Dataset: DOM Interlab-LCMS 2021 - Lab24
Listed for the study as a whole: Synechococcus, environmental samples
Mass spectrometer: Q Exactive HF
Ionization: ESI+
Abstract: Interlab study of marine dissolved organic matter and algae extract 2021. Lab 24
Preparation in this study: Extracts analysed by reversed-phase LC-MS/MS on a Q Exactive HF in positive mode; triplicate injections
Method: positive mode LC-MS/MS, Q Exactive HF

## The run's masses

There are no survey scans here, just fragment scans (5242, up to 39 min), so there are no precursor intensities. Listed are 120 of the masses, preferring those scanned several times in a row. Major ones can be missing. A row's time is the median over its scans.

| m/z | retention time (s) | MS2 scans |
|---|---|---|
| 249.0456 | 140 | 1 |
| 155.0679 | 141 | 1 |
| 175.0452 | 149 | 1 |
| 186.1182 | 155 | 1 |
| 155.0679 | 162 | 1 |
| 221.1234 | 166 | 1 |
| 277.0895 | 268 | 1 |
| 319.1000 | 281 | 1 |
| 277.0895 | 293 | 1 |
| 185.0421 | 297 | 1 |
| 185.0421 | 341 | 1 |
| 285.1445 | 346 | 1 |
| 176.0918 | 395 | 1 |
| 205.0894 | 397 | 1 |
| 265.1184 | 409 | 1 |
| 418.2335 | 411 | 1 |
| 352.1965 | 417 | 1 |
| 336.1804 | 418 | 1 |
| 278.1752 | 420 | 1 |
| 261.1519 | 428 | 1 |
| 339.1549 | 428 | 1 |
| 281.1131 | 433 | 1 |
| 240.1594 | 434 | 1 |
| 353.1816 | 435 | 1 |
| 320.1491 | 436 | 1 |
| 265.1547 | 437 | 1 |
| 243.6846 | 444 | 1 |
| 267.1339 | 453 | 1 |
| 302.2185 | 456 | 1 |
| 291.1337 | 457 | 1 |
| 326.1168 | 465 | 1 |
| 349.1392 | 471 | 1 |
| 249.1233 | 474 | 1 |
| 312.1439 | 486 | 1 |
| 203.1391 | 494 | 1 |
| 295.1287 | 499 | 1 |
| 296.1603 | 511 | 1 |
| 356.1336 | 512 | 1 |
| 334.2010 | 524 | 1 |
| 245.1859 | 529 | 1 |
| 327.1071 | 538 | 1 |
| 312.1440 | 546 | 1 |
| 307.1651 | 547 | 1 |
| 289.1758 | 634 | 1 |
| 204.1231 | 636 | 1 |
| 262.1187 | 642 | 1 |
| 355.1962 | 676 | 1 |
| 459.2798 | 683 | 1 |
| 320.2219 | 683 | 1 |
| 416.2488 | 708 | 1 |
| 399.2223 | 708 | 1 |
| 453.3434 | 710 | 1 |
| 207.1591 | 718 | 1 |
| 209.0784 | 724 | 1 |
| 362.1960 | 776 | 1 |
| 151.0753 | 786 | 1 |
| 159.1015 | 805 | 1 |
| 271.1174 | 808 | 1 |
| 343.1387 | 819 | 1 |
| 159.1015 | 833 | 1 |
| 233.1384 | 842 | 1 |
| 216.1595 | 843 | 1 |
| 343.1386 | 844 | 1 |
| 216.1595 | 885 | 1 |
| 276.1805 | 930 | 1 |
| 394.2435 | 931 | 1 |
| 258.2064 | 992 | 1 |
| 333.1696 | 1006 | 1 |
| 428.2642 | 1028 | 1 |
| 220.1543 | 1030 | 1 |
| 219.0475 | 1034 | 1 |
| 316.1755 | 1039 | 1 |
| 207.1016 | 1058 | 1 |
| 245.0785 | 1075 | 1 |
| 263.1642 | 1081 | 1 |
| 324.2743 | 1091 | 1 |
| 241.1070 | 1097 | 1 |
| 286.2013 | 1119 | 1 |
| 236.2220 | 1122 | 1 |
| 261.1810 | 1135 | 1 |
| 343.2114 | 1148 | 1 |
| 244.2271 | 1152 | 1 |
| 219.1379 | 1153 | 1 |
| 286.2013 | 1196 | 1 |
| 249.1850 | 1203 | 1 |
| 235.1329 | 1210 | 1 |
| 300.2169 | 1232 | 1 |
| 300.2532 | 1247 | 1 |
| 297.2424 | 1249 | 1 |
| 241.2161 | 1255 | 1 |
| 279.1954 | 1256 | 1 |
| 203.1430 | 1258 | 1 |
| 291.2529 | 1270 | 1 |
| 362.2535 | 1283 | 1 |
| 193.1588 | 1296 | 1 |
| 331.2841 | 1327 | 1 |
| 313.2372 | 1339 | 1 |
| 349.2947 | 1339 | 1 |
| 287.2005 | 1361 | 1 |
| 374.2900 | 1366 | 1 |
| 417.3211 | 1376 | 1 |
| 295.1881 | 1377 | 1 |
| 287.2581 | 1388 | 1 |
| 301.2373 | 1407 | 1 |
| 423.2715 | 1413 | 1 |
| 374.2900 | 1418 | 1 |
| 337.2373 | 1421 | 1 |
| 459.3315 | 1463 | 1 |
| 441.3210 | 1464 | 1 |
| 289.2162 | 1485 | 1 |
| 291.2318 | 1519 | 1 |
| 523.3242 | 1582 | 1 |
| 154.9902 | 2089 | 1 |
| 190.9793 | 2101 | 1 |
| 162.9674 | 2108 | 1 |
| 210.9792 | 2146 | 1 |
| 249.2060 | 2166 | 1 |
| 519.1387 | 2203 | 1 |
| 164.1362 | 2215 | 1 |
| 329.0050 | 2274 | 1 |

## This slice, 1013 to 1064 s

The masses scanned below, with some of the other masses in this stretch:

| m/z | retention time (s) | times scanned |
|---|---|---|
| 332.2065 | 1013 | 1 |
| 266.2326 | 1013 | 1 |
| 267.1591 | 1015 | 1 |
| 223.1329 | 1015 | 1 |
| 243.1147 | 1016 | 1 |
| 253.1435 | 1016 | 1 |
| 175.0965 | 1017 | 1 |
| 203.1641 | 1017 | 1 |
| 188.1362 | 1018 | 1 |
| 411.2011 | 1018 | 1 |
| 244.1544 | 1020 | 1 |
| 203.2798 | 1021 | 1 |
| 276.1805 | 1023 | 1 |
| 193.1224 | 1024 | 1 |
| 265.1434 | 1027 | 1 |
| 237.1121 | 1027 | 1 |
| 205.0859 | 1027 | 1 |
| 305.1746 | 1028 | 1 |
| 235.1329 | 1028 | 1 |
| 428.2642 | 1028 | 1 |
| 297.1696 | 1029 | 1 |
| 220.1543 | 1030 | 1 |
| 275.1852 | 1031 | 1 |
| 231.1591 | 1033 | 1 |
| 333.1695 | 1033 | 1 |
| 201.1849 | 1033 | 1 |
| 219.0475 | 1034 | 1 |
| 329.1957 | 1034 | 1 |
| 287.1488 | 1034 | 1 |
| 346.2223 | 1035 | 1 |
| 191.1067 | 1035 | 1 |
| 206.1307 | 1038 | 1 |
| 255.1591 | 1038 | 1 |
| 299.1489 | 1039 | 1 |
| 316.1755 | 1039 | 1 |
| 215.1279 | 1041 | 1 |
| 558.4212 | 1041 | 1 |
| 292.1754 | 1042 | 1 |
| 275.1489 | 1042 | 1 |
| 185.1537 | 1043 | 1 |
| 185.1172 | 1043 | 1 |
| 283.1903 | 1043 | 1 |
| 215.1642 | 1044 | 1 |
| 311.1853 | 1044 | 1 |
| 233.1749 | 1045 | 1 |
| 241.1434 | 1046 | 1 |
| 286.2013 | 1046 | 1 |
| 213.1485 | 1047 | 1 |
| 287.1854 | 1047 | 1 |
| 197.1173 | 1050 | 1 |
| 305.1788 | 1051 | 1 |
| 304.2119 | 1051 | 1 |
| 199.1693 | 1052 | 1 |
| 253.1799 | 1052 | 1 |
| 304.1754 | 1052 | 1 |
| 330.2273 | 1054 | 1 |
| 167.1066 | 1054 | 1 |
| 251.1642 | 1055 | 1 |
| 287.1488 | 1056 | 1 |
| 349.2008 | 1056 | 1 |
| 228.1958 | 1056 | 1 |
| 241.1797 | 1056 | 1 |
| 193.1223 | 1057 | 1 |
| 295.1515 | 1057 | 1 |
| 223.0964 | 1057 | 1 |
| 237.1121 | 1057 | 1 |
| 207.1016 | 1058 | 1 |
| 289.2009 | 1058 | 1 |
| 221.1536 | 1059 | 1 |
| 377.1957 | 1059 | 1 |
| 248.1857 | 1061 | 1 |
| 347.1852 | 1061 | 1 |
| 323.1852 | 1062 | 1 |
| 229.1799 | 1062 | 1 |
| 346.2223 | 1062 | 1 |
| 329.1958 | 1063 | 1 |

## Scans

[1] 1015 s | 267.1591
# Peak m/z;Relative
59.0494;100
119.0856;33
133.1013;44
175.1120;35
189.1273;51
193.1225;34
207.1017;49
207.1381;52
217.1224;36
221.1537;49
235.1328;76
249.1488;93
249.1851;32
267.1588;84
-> Composition C15H23O4+; not identified further. A better scan would help confirm this.
Assigned peaks: 59.0494 = C3H7O+ | 119.0856 = C9H11+ | 133.1013 = C10H13+ | 175.1120 = C12H15O+ loss of C3H8O3 | 189.1273 = C13H17O+ loss of C2H6O3 | 193.1225 = C12H17O2+ loss of C3H6O2 | 207.1017 = C12H15O3+ loss of C3H8O | 207.1381 = C13H19O2+ loss of C2H4O2 | 217.1224 = C14H17O2+ | 221.1537 = C14H21O2+ loss of CH2O2 | 235.1328 = C14H19O3+ loss of CH4O | 249.1488 = C15H21O3+ loss of H2O | 267.1588 = C15H23O4+ (precursor)

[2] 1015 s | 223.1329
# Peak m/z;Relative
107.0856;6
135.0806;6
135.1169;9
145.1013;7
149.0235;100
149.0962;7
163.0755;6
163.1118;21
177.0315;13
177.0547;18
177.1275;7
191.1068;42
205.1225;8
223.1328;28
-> Ion C13H19O3+, likely [M+H]+ of C13H18O3; structure open. Much of the strong signal is not assigned to this ion.

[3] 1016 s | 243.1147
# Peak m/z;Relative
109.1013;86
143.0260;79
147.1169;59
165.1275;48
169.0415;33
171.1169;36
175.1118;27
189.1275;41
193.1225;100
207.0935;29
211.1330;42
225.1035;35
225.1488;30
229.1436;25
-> Ion C13H20ClO2+, likely [M+H]+ of C13H19ClO2; structure open.
Assigned peaks: 109.1013 = C8H13+ | 143.0260 = C7H8ClO+ | 147.1169 = C11H15+ loss of C2H5ClO2 | 165.1275 = C11H17O+ loss of C2H3ClO | 169.0415 = C9H10ClO+ loss of C4H10O | 171.1169 = C13H15+ | 175.1118 = C12H15O+ | 189.1275 = C13H17O+ | 193.1225 = C12H17O2+ loss of CH3Cl | 207.0935 = C13H16Cl+ loss of 2 H2O | 225.1035 = C13H18ClO+ loss of H2O

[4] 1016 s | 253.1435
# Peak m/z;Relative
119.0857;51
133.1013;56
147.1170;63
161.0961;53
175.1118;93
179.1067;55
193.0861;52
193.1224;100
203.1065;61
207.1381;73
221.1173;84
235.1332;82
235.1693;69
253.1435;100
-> Composition C14H21O4+; not identified further.
Assigned peaks: 119.0857 = C9H11+ | 133.1013 = C10H13+ | 147.1170 = C11H15+ | 161.0961 = C11H13O+ loss of C3H8O3 | 175.1118 = C12H15O+ loss of C2H6O3 | 179.1067 = C11H15O2+ loss of C3H6O2 | 193.0861 = C11H13O3+ loss of C3H8O | 193.1224 = C12H17O2+ loss of C2H4O2 | 203.1065 = C13H15O2+ | 207.1381 = C13H19O2+ loss of CH2O2 | 221.1173 = C13H17O3+ loss of CH4O | 235.1332 = C14H19O3+ loss of H2O | 253.1435 = C14H21O4+ (precursor)

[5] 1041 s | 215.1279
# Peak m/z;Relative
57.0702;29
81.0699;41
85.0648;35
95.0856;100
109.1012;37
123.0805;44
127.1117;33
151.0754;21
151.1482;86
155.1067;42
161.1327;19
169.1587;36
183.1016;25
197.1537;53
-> Ion C11H19O4+, likely [M+H]+ of C11H18O4; structure open.
Assigned peaks: 57.0702 = C4H9+ | 81.0699 = C6H9+ | 85.0648 = C5H9O+ | 95.0856 = C7H11+ | 109.1012 = C8H13+ | 123.0805 = C8H11O+ loss of C3H8O3 | 127.1117 = C8H15O+ loss of C3H4O3 | 151.0754 = C9H11O2+ | 155.1067 = C9H15O2+ loss of C2H4O2 | 183.1016 = C10H15O3+ loss of CH4O

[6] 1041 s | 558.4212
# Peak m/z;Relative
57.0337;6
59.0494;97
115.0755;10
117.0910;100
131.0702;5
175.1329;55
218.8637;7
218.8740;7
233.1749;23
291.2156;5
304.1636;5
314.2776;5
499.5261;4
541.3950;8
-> Likely PPG (9), CC(O)COC(C)COC(C)COC(C)COC(C)COC(C)COC(C)COC(C)COC(C)CO (C27H56O10, [M+NH4]+).
Assigned peaks: 57.0337 = C3H5O+ | 59.0494 = C3H7O+ | 115.0755 = C6H11O2+ | 117.0910 = C6H13O2+ | 131.0702 = C6H11O3+ | 175.1329 = C9H19O3+ | 233.1749 = C12H25O4+ | 541.3950 = C27H57O10+ loss of NH3
Candidates for C27H56O10 [M+NH4]+, with the chance of each: PPG (9), CC(O)COC(C)COC(C)COC(C)COC(C)COC(C)COC(C)COC(C)COC(C)CO (85%) | other (15%)

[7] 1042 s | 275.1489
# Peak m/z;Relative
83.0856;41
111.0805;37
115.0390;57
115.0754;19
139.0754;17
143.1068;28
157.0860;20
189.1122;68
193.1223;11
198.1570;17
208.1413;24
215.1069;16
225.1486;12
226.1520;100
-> Ion C13H23O6+, likely [M+H]+ of C13H22O6; structure open. A better scan would help confirm this.
Assigned peaks: 83.0856 = C6H11+ | 111.0805 = C7H11O+ | 115.0390 = C5H7O3+ | 115.0754 = C6H11O2+ | 139.0754 = C8H11O2+ | 143.1068 = C8H15O2+ | 157.0860 = C8H13O3+ | 189.1122 = C9H17O4+ loss of C4H6O2 | 193.1223 = C12H17O2+

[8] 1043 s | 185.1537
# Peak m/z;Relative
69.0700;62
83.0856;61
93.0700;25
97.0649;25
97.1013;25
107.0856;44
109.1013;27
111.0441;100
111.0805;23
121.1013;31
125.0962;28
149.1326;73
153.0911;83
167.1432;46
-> Composition C11H21O2+; not identified further.
Assigned peaks: 69.0700 = C5H9+ | 83.0856 = C6H11+ | 93.0700 = C7H9+ | 97.0649 = C6H9O+ loss of C5H12O | 97.1013 = C7H13+ loss of C4H8O2 | 107.0856 = C8H11+ | 109.1013 = C8H13+ loss of C3H8O2 | 111.0805 = C7H11O+ loss of C4H10O | 121.1013 = C9H13+ | 125.0962 = C8H13O+ loss of C3H8O | 149.1326 = C11H17+ loss of 2 H2O | 167.1432 = C11H19O+ loss of H2O

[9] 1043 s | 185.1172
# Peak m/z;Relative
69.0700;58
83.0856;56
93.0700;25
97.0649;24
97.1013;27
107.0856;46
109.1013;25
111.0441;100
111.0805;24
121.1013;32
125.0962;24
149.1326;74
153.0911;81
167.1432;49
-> Ion C10H17O3+, likely [M+H]+ of C10H16O3; structure open.
Assigned peaks: 69.0700 = C5H9+ | 83.0856 = C6H11+ | 93.0700 = C7H9+ loss of C3H8O3 | 97.0649 = C6H9O+ loss of C4H8O2 | 97.1013 = C7H13+ loss of C3H4O3 | 107.0856 = C8H11+ loss of C2H6O3 | 109.1013 = C8H13+ loss of C2H4O3 | 111.0441 = C6H7O2+ loss of C4H10O | 111.0805 = C7H11O+ loss of C3H6O2 | 121.1013 = C9H13+ loss of CH2O2 + H2O | 125.0962 = C8H13O+ loss of C2H4O2 | 153.0911 = C9H13O2+ loss of CH4O

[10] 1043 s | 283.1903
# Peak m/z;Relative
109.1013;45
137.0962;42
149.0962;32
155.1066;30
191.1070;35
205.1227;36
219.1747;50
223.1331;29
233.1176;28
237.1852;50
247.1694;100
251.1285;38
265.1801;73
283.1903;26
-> Composition C16H27O4+; not identified further.
Assigned peaks: 109.1013 = C8H13+ | 137.0962 = C9H13O+ | 149.0962 = C10H13O+ | 155.1066 = C9H15O2+ | 205.1227 = C13H17O2+ | 219.1747 = C15H23O+ loss of CH2O2 + H2O | 223.1331 = C13H19O3+ loss of C3H8O | 237.1852 = C15H25O2+ loss of CH2O2 | 247.1694 = C16H23O2+ loss of 2 H2O | 265.1801 = C16H25O3+ loss of H2O | 283.1903 = C16H27O4+ (precursor)

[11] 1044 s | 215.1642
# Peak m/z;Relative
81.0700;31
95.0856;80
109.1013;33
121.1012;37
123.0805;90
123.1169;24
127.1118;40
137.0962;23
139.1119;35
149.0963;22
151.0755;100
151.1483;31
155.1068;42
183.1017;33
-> Ion C12H23O3+, likely [M+H]+ of C12H22O3; structure open.
Assigned peaks: 81.0700 = C6H9+ | 95.0856 = C7H11+ | 109.1013 = C8H13+ | 121.1012 = C9H13+ | 123.1169 = C9H15+ loss of C3H8O3 | 127.1118 = C8H15O+ loss of C4H8O2 | 137.0962 = C9H13O+ | 139.1119 = C9H15O+ loss of C3H8O2 | 149.0963 = C10H13O+ | 151.1483 = C11H19+ loss of CH2O2 + H2O | 155.1068 = C9H15O2+ loss of C3H8O

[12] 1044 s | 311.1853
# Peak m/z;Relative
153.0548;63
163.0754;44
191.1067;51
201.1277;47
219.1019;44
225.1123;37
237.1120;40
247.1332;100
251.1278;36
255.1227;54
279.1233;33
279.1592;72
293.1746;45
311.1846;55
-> Composition C17H27O5+; not identified further.
Assigned peaks: 153.0548 = C8H9O3+ | 163.0754 = C10H11O2+ | 191.1067 = C12H15O2+ | 201.1277 = C14H17O+ | 225.1123 = C12H17O4+ loss of C5H10O | 237.1120 = C13H17O4+ loss of C4H10O | 247.1332 = C15H19O3+ | 251.1278 = C14H19O4+ loss of C3H8O | 255.1227 = C13H19O5+ loss of C4H8 | 279.1592 = C16H23O4+ loss of CH4O | 293.1746 = C17H25O4+ loss of H2O | 311.1846 = C17H27O5+ (precursor)

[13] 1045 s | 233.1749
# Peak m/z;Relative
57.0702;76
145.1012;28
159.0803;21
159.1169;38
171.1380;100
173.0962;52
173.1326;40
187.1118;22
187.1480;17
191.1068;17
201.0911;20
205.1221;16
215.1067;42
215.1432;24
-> Ion C12H25O4+, likely [M+H]+ of C12H24O4; structure open.

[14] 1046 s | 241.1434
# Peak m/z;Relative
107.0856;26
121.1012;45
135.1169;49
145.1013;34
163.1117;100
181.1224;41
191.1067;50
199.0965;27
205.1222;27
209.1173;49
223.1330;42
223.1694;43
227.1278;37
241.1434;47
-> Composition C13H21O4+; not identified further. A better scan would help confirm this.
Assigned peaks: 107.0856 = C8H11+ | 121.1012 = C9H13+ | 135.1169 = C10H15+ | 145.1013 = C11H13+ | 163.1117 = C11H15O+ loss of C2H6O3 | 181.1224 = C11H17O2+ loss of C2H4O2 | 191.1067 = C12H15O2+ | 199.0965 = C10H15O4+ loss of C3H6 | 205.1222 = C13H17O2+ loss of 2 H2O | 209.1173 = C12H17O3+ loss of CH4O | 223.1330 = C13H19O3+ loss of H2O | 227.1278 = C12H19O4+ loss of CH2 | 241.1434 = C13H21O4+ (precursor)

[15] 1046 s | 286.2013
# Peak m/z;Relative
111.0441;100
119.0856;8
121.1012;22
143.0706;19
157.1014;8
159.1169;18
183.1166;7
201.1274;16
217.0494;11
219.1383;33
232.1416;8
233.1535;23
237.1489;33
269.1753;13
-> Composition C15H28NO4+; not identified further.
Assigned peaks: 111.0441 = C6H7O2+ | 119.0856 = C9H11+ | 121.1012 = C9H13+ | 143.0706 = C7H11O3+ | 157.1014 = C12H13+ | 159.1169 = C12H15+ | 183.1166 = C14H15+ | 201.1274 = C14H17O+ | 219.1383 = C14H19O2+ | 233.1535 = C15H21O2+ loss of 2 H2O + NH3 | 237.1489 = C14H21O3+ | 269.1753 = C15H25O4+ loss of NH3

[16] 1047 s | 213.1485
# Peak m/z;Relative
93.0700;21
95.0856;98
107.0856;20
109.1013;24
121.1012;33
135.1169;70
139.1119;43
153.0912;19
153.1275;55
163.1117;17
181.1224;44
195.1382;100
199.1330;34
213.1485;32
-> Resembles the [M+H]+ spectrum of Methyl jasmonate (CCC=CCC1C(=O)CCC1CC(=O)OC, m/z 225.1485); the precursor differs by -C. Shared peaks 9, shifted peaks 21. Formula C12H20O3, [M+H]+. The link is tentative.
Assigned peaks: 93.0700 = C7H9+ | 95.0856 = C7H11+ | 107.0856 = C8H11+ | 109.1013 = C8H13+ | 121.1012 = C9H13+ loss of C3H8O3 | 135.1169 = C10H15+ loss of C2H6O3 | 139.1119 = C9H15O+ loss of C3H6O2 | 153.0912 = C9H13O2+ loss of C3H8O | 153.1275 = C10H17O+ loss of C2H4O2 | 163.1117 = C11H15O+ | 181.1224 = C11H17O2+ loss of CH4O | 195.1382 = C12H19O2+ loss of H2O | 213.1485 = C12H21O3+ (precursor)

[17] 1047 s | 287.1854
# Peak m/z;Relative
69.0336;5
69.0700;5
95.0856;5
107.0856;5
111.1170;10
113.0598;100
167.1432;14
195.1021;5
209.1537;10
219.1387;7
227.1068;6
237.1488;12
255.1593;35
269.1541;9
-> Ion C15H27O5+, likely [M+H]+ of C15H26O5; structure open.
Assigned peaks: 69.0336 = C4H5O+ | 69.0700 = C5H9+ | 95.0856 = C7H11+ | 107.0856 = C8H11+ | 111.1170 = C8H15+ | 113.0598 = C6H9O2+ | 167.1432 = C11H19O+ | 209.1537 = C13H21O2+ loss of C2H6O3 | 219.1387 = C14H19O2+ | 237.1488 = C14H21O3+ | 255.1593 = C14H23O4+ loss of CH4O

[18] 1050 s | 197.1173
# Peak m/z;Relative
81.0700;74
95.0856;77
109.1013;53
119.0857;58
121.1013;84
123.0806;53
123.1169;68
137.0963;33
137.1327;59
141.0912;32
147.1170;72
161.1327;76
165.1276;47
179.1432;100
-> Composition C11H17O3+; not identified further.
Assigned peaks: 81.0700 = C6H9+ | 95.0856 = C7H11+ | 109.1013 = C8H13+ loss of C3H4O3 | 119.0857 = C9H11+ loss of C2H6O3 | 121.1013 = C9H13+ loss of C2H4O3 | 123.0806 = C8H11O+ loss of C3H6O2 | 123.1169 = C9H15+ loss of C2H2O3 | 137.0963 = C9H13O+ loss of C2H4O2 | 141.0912 = C8H13O2+ loss of C3H4O

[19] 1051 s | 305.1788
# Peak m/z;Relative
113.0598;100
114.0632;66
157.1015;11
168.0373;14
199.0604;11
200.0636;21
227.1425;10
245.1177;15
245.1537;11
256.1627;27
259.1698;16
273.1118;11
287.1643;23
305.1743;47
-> Composition C14H26NO6+; not identified further. The selected precursor is its M+1 isotope peak.

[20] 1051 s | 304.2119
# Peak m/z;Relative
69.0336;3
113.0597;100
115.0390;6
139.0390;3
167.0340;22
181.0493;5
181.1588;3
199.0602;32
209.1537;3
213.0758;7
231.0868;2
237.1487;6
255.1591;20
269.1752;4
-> Composition C15H30NO5+; not identified further. Another ion of the same compound would help confirm this.
Assigned peaks: 113.0597 = C6H9O2+ | 115.0390 = C5H7O3+ | 237.1487 = C14H21O3+ | 255.1591 = C14H23O4+ | 269.1752 = C15H25O4+ loss of H2O + NH3

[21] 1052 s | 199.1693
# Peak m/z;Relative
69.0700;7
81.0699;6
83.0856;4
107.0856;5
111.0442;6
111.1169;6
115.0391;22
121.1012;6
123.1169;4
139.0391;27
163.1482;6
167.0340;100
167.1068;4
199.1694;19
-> Ion C12H23O2+, likely [M+H]+ of C12H22O2; structure open. Much of the strong signal is not assigned to this ion.

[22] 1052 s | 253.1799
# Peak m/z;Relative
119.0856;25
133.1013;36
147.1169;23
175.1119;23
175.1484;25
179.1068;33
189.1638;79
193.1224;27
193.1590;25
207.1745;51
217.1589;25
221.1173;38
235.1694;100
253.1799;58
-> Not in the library, but it fragments like Terrecyclic Acid (C=C1C(=O)CC2C3CCC(C(=O)O)C12CC3(C)C) offset by +4.0313 = +H4. 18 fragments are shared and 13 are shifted. Formula C15H24O3, [M+H]+. Probably four more hydrogens; the site is not known. The formula is firmer than the structure.
Assigned peaks: 119.0856 = C9H11+ | 133.1013 = C10H13+ | 147.1169 = C11H15+ | 175.1119 = C12H15O+ | 175.1484 = C13H19+ loss of C2H6O3 | 179.1068 = C11H15O2+ loss of C4H10O | 189.1638 = C14H21+ loss of CH2O2 + H2O | 193.1590 = C13H21O+ loss of C2H4O2 | 207.1745 = C14H23O+ loss of CH2O2 | 217.1589 = C15H21O+ loss of 2 H2O | 235.1694 = C15H23O2+ loss of H2O | 253.1799 = C15H25O3+ (precursor)

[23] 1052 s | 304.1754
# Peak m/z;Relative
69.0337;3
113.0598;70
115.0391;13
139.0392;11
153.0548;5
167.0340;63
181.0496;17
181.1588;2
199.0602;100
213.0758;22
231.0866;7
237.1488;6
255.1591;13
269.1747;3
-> Composition C14H26NO6+; not identified further. Likely class: Carboxylic acids and derivatives.
Assigned peaks: 113.0598 = C6H9O2+ | 115.0391 = C5H7O3+ | 139.0392 = C7H7O3+ | 153.0548 = C8H9O3+ | 167.0340 = C8H7O4+ | 231.0866 = C10H15O6+ loss of C4H11N

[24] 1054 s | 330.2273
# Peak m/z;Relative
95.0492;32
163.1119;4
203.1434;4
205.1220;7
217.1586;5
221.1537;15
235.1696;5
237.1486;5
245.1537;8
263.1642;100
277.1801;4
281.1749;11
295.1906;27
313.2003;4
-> Composition C17H32NO5+; not identified further.
Assigned peaks: 95.0492 = C6H7O+ | 163.1119 = C11H15O+ | 203.1434 = C14H19O+ | 217.1586 = C15H21O+ | 221.1537 = C14H21O2+ | 235.1696 = C15H23O2+ | 237.1486 = C14H21O3+ | 245.1537 = C16H21O2+ | 263.1642 = C16H23O3+ | 277.1801 = C17H25O3+ loss of 2 H2O + NH3 | 281.1749 = C16H25O4+ | 295.1906 = C17H27O4+ loss of H2O + NH3 | 313.2003 = C17H29O5+ loss of NH3

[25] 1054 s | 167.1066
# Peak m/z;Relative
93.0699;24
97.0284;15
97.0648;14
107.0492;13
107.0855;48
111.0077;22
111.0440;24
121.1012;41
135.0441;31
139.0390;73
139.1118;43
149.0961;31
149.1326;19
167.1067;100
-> Ion C10H15O2+, likely [M+H]+ of C10H14O2; structure open.
Assigned peaks: 93.0699 = C7H9+ loss of C3H6O2 | 97.0284 = C5H5O2+ loss of C5H10 | 97.0648 = C6H9O+ loss of C4H6O | 107.0492 = C7H7O+ loss of C3H8O | 107.0855 = C8H11+ loss of C2H4O2 | 111.0440 = C6H7O2+ loss of C4H8 | 121.1012 = C9H13+ loss of CH2O2 | 139.1118 = C9H15O+ loss of CO | 149.0961 = C10H13O+ loss of H2O | 167.1067 = C10H15O2+ (precursor)

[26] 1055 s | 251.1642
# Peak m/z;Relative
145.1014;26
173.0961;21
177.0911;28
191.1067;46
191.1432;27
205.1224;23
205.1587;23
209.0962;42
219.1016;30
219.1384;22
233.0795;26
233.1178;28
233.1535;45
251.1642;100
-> Ion C15H23O3+, likely [M+H]+ of C15H22O3; structure open.
Assigned peaks: 145.1014 = C11H13+ | 173.0961 = C12H13O+ | 177.0911 = C11H13O2+ loss of C4H10O | 191.1067 = C12H15O2+ loss of C3H8O | 191.1432 = C13H19O+ loss of C2H4O2 | 205.1224 = C13H17O2+ loss of C2H6O | 205.1587 = C14H21O+ loss of CH2O2 | 219.1384 = C14H19O2+ loss of CH4O | 233.1535 = C15H21O2+ loss of H2O | 251.1642 = C15H23O3+ (precursor)

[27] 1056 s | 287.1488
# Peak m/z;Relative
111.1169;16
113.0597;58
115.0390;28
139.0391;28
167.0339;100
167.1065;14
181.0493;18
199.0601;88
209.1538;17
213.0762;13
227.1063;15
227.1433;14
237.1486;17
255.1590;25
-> Ion C14H23O6+, likely [M+H]+ of C14H22O6; structure open.
Assigned peaks: 111.1169 = C8H15+ | 113.0597 = C6H9O2+ | 115.0390 = C5H7O3+ | 139.0391 = C7H7O3+ | 167.1065 = C10H15O2+ | 199.0601 = C9H11O5+ loss of C5H12O | 209.1538 = C13H21O2+ loss of CH2O4 | 213.0762 = C10H13O5+ loss of C4H10O

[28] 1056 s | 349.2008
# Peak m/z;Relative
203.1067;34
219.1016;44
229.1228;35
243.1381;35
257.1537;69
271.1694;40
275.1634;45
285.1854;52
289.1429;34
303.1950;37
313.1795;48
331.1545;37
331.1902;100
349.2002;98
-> Ion C20H29O5+, likely [M+H]+ of C20H28O5; structure open.
Assigned peaks: 203.1067 = C13H15O2+ | 219.1016 = C13H15O3+ | 229.1228 = C15H17O2+ | 243.1381 = C16H19O2+ | 257.1537 = C17H21O2+ loss of C3H8O3 | 271.1694 = C18H23O2+ loss of C2H6O3 | 275.1634 = C17H23O3+ loss of C3H6O2 | 285.1854 = C19H25O2+ loss of CH2O2 + H2O | 289.1429 = C17H21O4+ loss of C3H8O | 303.1950 = C19H27O3+ loss of CH2O2 | 313.1795 = C20H25O3+ loss of 2 H2O | 331.1902 = C20H27O4+ loss of H2O | 349.2002 = C20H29O5+ (precursor)

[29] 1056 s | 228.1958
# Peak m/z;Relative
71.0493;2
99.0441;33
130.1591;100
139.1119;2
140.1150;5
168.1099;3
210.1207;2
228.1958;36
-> Ion C13H26NO2+, likely [M+H]+ of C13H25NO2; structure open.
Assigned peaks: 99.0441 = C5H7O2+ | 130.1591 = C8H20N+ loss of C5H6O2 | 228.1958 = C13H26NO2+ (precursor)
Candidates for C13H25NO2 [M+H]+, with the chance of each: N-octyl-4-oxopentanamide, CCCCCCCCNC(=O)CCC(C)=O (35%) | other (65%)

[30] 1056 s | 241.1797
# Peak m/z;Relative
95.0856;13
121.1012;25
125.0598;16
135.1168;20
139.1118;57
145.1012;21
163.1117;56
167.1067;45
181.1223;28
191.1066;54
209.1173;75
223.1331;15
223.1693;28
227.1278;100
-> Composition C14H25O3+; not identified further.
Assigned peaks: 95.0856 = C7H11+ | 121.1012 = C9H13+ | 125.0598 = C7H9O2+ | 135.1168 = C10H15+ | 139.1118 = C9H15O+ | 145.1012 = C11H13+ | 163.1117 = C11H15O+ | 167.1067 = C10H15O2+ loss of C4H10O | 181.1223 = C11H17O2+ loss of C3H8O | 223.1693 = C14H23O2+ loss of H2O

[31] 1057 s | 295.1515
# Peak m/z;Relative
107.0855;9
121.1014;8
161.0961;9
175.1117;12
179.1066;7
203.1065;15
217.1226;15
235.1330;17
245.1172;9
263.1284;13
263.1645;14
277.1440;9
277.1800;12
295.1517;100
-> Ion C14H24NaO5+, likely [M+Na]+ of C14H24O5; structure open. Another ion of the same compound would help confirm this.
Assigned peaks: 107.0855 = C8H11+ | 121.1014 = C9H13+ | 161.0961 = C11H13O+ | 175.1117 = C12H15O+ | 179.1066 = C11H15O2+ | 203.1065 = C13H15O2+ | 217.1226 = C14H17O2+ | 235.1330 = C14H19O3+ | 295.1517 = C14H24NaO5+ (precursor)

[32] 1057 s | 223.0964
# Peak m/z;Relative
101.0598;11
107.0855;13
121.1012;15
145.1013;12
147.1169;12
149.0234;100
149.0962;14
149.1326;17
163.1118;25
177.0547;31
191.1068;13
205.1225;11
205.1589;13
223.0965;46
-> Tentatively Diethyl phthalate, CCOC(=O)c1ccccc1C(=O)OCC or a related isomer (C12H14O4, [M+H]+).
Assigned peaks: 101.0598 = C5H9O2+ | 107.0855 = C8H11+ | 121.1012 = C9H13+ | 145.1013 = C11H13+ loss of CH2O4 | 149.0234 = C8H5O3+ loss of C4H10O | 149.0962 = C10H13O+ loss of C2H2O3 | 177.0547 = C10H9O3+ loss of C2H6O | 223.0965 = C12H15O4+ (precursor)
Candidates for C12H14O4 [M+H]+, with the chance of each: Diethyl phthalate, CCOC(=O)c1ccccc1C(=O)OCC (23%) | other (77%)

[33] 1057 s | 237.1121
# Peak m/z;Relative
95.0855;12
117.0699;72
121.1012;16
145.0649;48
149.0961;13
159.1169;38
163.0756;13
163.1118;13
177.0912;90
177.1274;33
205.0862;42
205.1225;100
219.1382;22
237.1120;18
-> Ion C13H17O4+, likely [M+H]+ of C13H16O4; structure open.
Assigned peaks: 95.0855 = C7H11+ | 117.0699 = C9H9+ | 121.1012 = C9H13+ | 145.0649 = C10H9O+ loss of C3H8O3 | 149.0961 = C10H13O+ loss of C3H4O3 | 159.1169 = C12H15+ loss of CH2O4 | 163.0756 = C10H11O2+ loss of C3H6O2 | 163.1118 = C11H15O+ loss of C2H2O3 | 177.0912 = C11H13O2+ loss of C2H4O2 | 205.0862 = C12H13O3+ loss of CH4O | 237.1120 = C13H17O4+ (precursor)

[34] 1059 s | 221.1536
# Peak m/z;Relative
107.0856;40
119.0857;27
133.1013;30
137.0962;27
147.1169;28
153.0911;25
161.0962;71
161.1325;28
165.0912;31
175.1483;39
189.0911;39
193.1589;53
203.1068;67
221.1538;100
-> Ion C14H21O2+, likely [M+H]+ of C14H20O2; structure open.
Assigned peaks: 107.0856 = C8H11+ | 119.0857 = C9H11+ | 133.1013 = C10H13+ loss of C4H8O2 | 137.0962 = C9H13O+ loss of C5H8O | 147.1169 = C11H15+ loss of C3H6O2 | 153.0911 = C9H13O2+ loss of C5H8 | 161.0962 = C11H13O+ loss of C3H8O | 161.1325 = C12H17+ loss of C2H4O2 | 165.0912 = C10H13O2+ loss of C4H8 | 175.1483 = C13H19+ loss of CH2O2 | 193.1589 = C13H21O+ loss of CO | 221.1538 = C14H21O2+ (precursor)
Candidates for C14H20O2 [M+H]+, with the chance of each: 2,6-Di-tert-butyl-1,4-benzoquinone, CC(C)(C)C1=CC(=O)C=C(C(C)(C)C)C1=O (8%) | 3,5-Di-tert-butyl-o-benzoquinone, CC(C)(C)C1=CC(=O)C(=O)C(C(C)(C)C)=C1 (7%) | CC(C)(C)C1=CC(=O)C(C(C)(C)C)=CC1=O (5%) | other (80%)

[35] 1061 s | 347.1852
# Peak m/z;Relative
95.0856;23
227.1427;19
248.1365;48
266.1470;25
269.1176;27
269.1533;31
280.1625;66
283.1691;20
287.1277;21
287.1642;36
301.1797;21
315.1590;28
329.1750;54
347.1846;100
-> Composition C20H27O5+; not identified further.
Assigned peaks: 95.0856 = C7H11+ | 227.1427 = C16H19O+ | 269.1176 = C17H17O3+ | 269.1533 = C18H21O2+ loss of C2H6O3 | 283.1691 = C19H23O2+ loss of CH2O2 + H2O | 287.1277 = C17H19O4+ loss of C3H8O | 287.1642 = C18H23O3+ loss of C2H4O2 | 301.1797 = C19H25O3+ loss of CH2O2 | 315.1590 = C19H23O4+ loss of CH4O | 329.1750 = C20H25O4+ loss of H2O | 347.1846 = C20H27O5+ (precursor)
Candidates for C20H26O5 [M+H]+, with the chance of each: gibberellin A4 methyl ester, C=C1CC23CC1CCC2C12CCC(O)C(C)(C(=O)O1)C2C3C(=O)OC (19%) | other (81%)

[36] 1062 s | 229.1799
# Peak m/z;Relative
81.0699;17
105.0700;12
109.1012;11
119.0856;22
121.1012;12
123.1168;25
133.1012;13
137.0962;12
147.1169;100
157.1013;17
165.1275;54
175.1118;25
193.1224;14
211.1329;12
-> Ion C13H25O3+, likely [M+H]+ of C13H24O3; structure open.
Assigned peaks: 81.0699 = C6H9+ | 105.0700 = C8H9+ | 109.1012 = C8H13+ | 119.0856 = C9H11+ | 121.1012 = C9H13+ | 123.1168 = C9H15+ | 133.1012 = C10H13+ | 147.1169 = C11H15+ | 165.1275 = C11H17O+

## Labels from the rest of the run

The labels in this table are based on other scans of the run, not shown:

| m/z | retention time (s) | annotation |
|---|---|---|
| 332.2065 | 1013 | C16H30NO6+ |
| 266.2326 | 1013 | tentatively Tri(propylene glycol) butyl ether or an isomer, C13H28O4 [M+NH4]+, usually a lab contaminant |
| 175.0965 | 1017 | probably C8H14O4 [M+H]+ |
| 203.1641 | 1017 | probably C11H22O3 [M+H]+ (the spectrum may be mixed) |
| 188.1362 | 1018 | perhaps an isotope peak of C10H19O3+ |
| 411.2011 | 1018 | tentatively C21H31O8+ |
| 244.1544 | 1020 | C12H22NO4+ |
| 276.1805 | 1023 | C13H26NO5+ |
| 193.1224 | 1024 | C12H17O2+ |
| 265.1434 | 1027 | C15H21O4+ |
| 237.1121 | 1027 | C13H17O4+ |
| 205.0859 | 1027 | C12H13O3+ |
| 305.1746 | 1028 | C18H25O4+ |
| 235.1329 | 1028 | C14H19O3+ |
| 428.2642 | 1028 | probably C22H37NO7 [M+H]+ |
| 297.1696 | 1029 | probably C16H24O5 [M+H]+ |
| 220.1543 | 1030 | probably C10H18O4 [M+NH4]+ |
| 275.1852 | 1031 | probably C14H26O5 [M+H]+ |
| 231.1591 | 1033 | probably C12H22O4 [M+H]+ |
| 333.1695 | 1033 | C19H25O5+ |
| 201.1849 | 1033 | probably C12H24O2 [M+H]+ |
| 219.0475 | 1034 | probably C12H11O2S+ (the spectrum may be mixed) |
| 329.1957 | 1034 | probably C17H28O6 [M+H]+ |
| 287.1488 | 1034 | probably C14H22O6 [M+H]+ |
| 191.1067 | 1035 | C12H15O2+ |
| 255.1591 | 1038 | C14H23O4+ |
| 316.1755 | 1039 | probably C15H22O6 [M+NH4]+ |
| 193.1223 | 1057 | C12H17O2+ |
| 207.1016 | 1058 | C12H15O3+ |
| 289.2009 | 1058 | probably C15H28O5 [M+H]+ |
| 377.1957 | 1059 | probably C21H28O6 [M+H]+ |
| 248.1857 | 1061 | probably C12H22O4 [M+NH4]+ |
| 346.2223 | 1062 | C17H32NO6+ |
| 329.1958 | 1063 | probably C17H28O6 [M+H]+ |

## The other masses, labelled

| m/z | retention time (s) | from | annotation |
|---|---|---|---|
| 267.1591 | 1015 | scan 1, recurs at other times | probably C15H23O4+ (perhaps background, or a peak's tail) |
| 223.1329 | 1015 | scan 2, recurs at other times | probably C13H18O3 [M+H]+ (the spectrum may be mixed) (perhaps background, or a peak's tail) |
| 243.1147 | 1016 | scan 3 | probably C13H19ClO2 [M+H]+ |
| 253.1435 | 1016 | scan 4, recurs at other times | C14H21O4+ (perhaps background, or a peak's tail) |
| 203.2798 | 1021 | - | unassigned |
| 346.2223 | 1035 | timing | probably [M+NH4]+ of the molecule that gives 329.1957 (C17H28O6) |
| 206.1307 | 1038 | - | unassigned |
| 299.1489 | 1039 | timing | probably [M+H]+ of the molecule that gives 316.1755 (C15H22O6) |
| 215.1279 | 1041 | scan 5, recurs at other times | probably C11H18O4 [M+H]+ (perhaps background, or a peak's tail) |
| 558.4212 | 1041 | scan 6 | likely PPG (9), C27H56O10 [M+NH4]+, usually a lab contaminant |
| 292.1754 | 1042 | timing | probably [M+NH4]+ of the molecule that gives 275.1489 (C13H22O6) |
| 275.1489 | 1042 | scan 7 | probably C13H22O6 [M+H]+ |
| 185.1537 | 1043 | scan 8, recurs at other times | C11H21O2+ (perhaps background, or a peak's tail) |
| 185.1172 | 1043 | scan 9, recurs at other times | probably C10H16O3 [M+H]+ (perhaps background, or a peak's tail) |
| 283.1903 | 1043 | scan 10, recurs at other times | C16H27O4+ (perhaps background, or a peak's tail) |
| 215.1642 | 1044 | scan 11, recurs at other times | probably C12H22O3 [M+H]+ (perhaps background, or a peak's tail) |
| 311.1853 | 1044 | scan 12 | C17H27O5+ |
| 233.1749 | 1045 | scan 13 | probably C12H24O4 [M+H]+ |
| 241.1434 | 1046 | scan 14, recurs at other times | probably C13H21O4+ (perhaps background, or a peak's tail) |
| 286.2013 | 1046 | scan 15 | C15H28NO4+ |
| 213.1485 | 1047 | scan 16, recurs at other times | probably C12H20O3 [M+H]+ (perhaps background, or a peak's tail) |
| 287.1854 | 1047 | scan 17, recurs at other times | probably C15H26O5 [M+H]+ (perhaps background, or a peak's tail) |
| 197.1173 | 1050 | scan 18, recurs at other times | C11H17O3+ (perhaps background, or a peak's tail) |
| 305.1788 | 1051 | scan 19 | perhaps an isotope peak of C14H26NO6+ |
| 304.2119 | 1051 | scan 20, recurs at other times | probably C15H30NO5+ (perhaps background, or a peak's tail) |
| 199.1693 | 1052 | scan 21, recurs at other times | probably C12H22O2 [M+H]+ (the spectrum may be mixed) (perhaps background, or a peak's tail) |
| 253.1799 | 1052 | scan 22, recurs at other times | probably C15H24O3 [M+H]+ (perhaps background, or a peak's tail) |
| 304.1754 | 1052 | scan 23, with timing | probably [M+NH4]+ of the molecule that gives 287.1488 (C14H22O6) |
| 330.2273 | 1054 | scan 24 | C17H32NO5+ |
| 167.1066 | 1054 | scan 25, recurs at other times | probably C10H14O2 [M+H]+ (perhaps background, or a peak's tail) |
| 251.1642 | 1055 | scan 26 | probably C15H22O3 [M+H]+ |
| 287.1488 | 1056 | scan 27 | probably C14H22O6 [M+H]+ |
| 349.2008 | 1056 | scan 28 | probably C20H28O5 [M+H]+ |
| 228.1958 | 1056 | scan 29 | probably C13H25NO2 [M+H]+ |
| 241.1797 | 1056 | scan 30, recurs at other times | C14H25O3+ (perhaps background, or a peak's tail) |
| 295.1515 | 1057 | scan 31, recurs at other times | probably C14H24O5 [M+Na]+ (perhaps background, or a peak's tail) |
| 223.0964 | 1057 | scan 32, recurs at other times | tentatively Diethyl phthalate or an isomer, C12H14O4 [M+H]+, usually a lab contaminant (perhaps background, or a peak's tail) |
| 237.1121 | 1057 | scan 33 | probably C13H16O4 [M+H]+ |
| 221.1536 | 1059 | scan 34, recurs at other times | probably C14H20O2 [M+H]+ (perhaps background, or a peak's tail) |
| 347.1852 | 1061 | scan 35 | C20H27O5+ |
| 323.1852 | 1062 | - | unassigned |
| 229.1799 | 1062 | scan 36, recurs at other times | probably C13H24O3 [M+H]+ (perhaps background, or a peak's tail) |

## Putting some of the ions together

- At 1034 s, 2 masses probably come from one molecule, C17H28O6: 329.1957 [M+H]+ and 346.2223 [M+NH4]+.
- At 1039 s, 2 masses probably come from one molecule, C15H22O6: 316.1755 [M+NH4]+ and 299.1489 [M+H]+.
- At 1042 s, 2 masses probably come from one molecule, C13H22O6: 275.1489 [M+H]+ and 292.1754 [M+NH4]+.
- At 1056 s, 2 masses probably come from one molecule, C14H22O6: 287.1488 [M+H]+ and 304.1754 [M+NH4]+.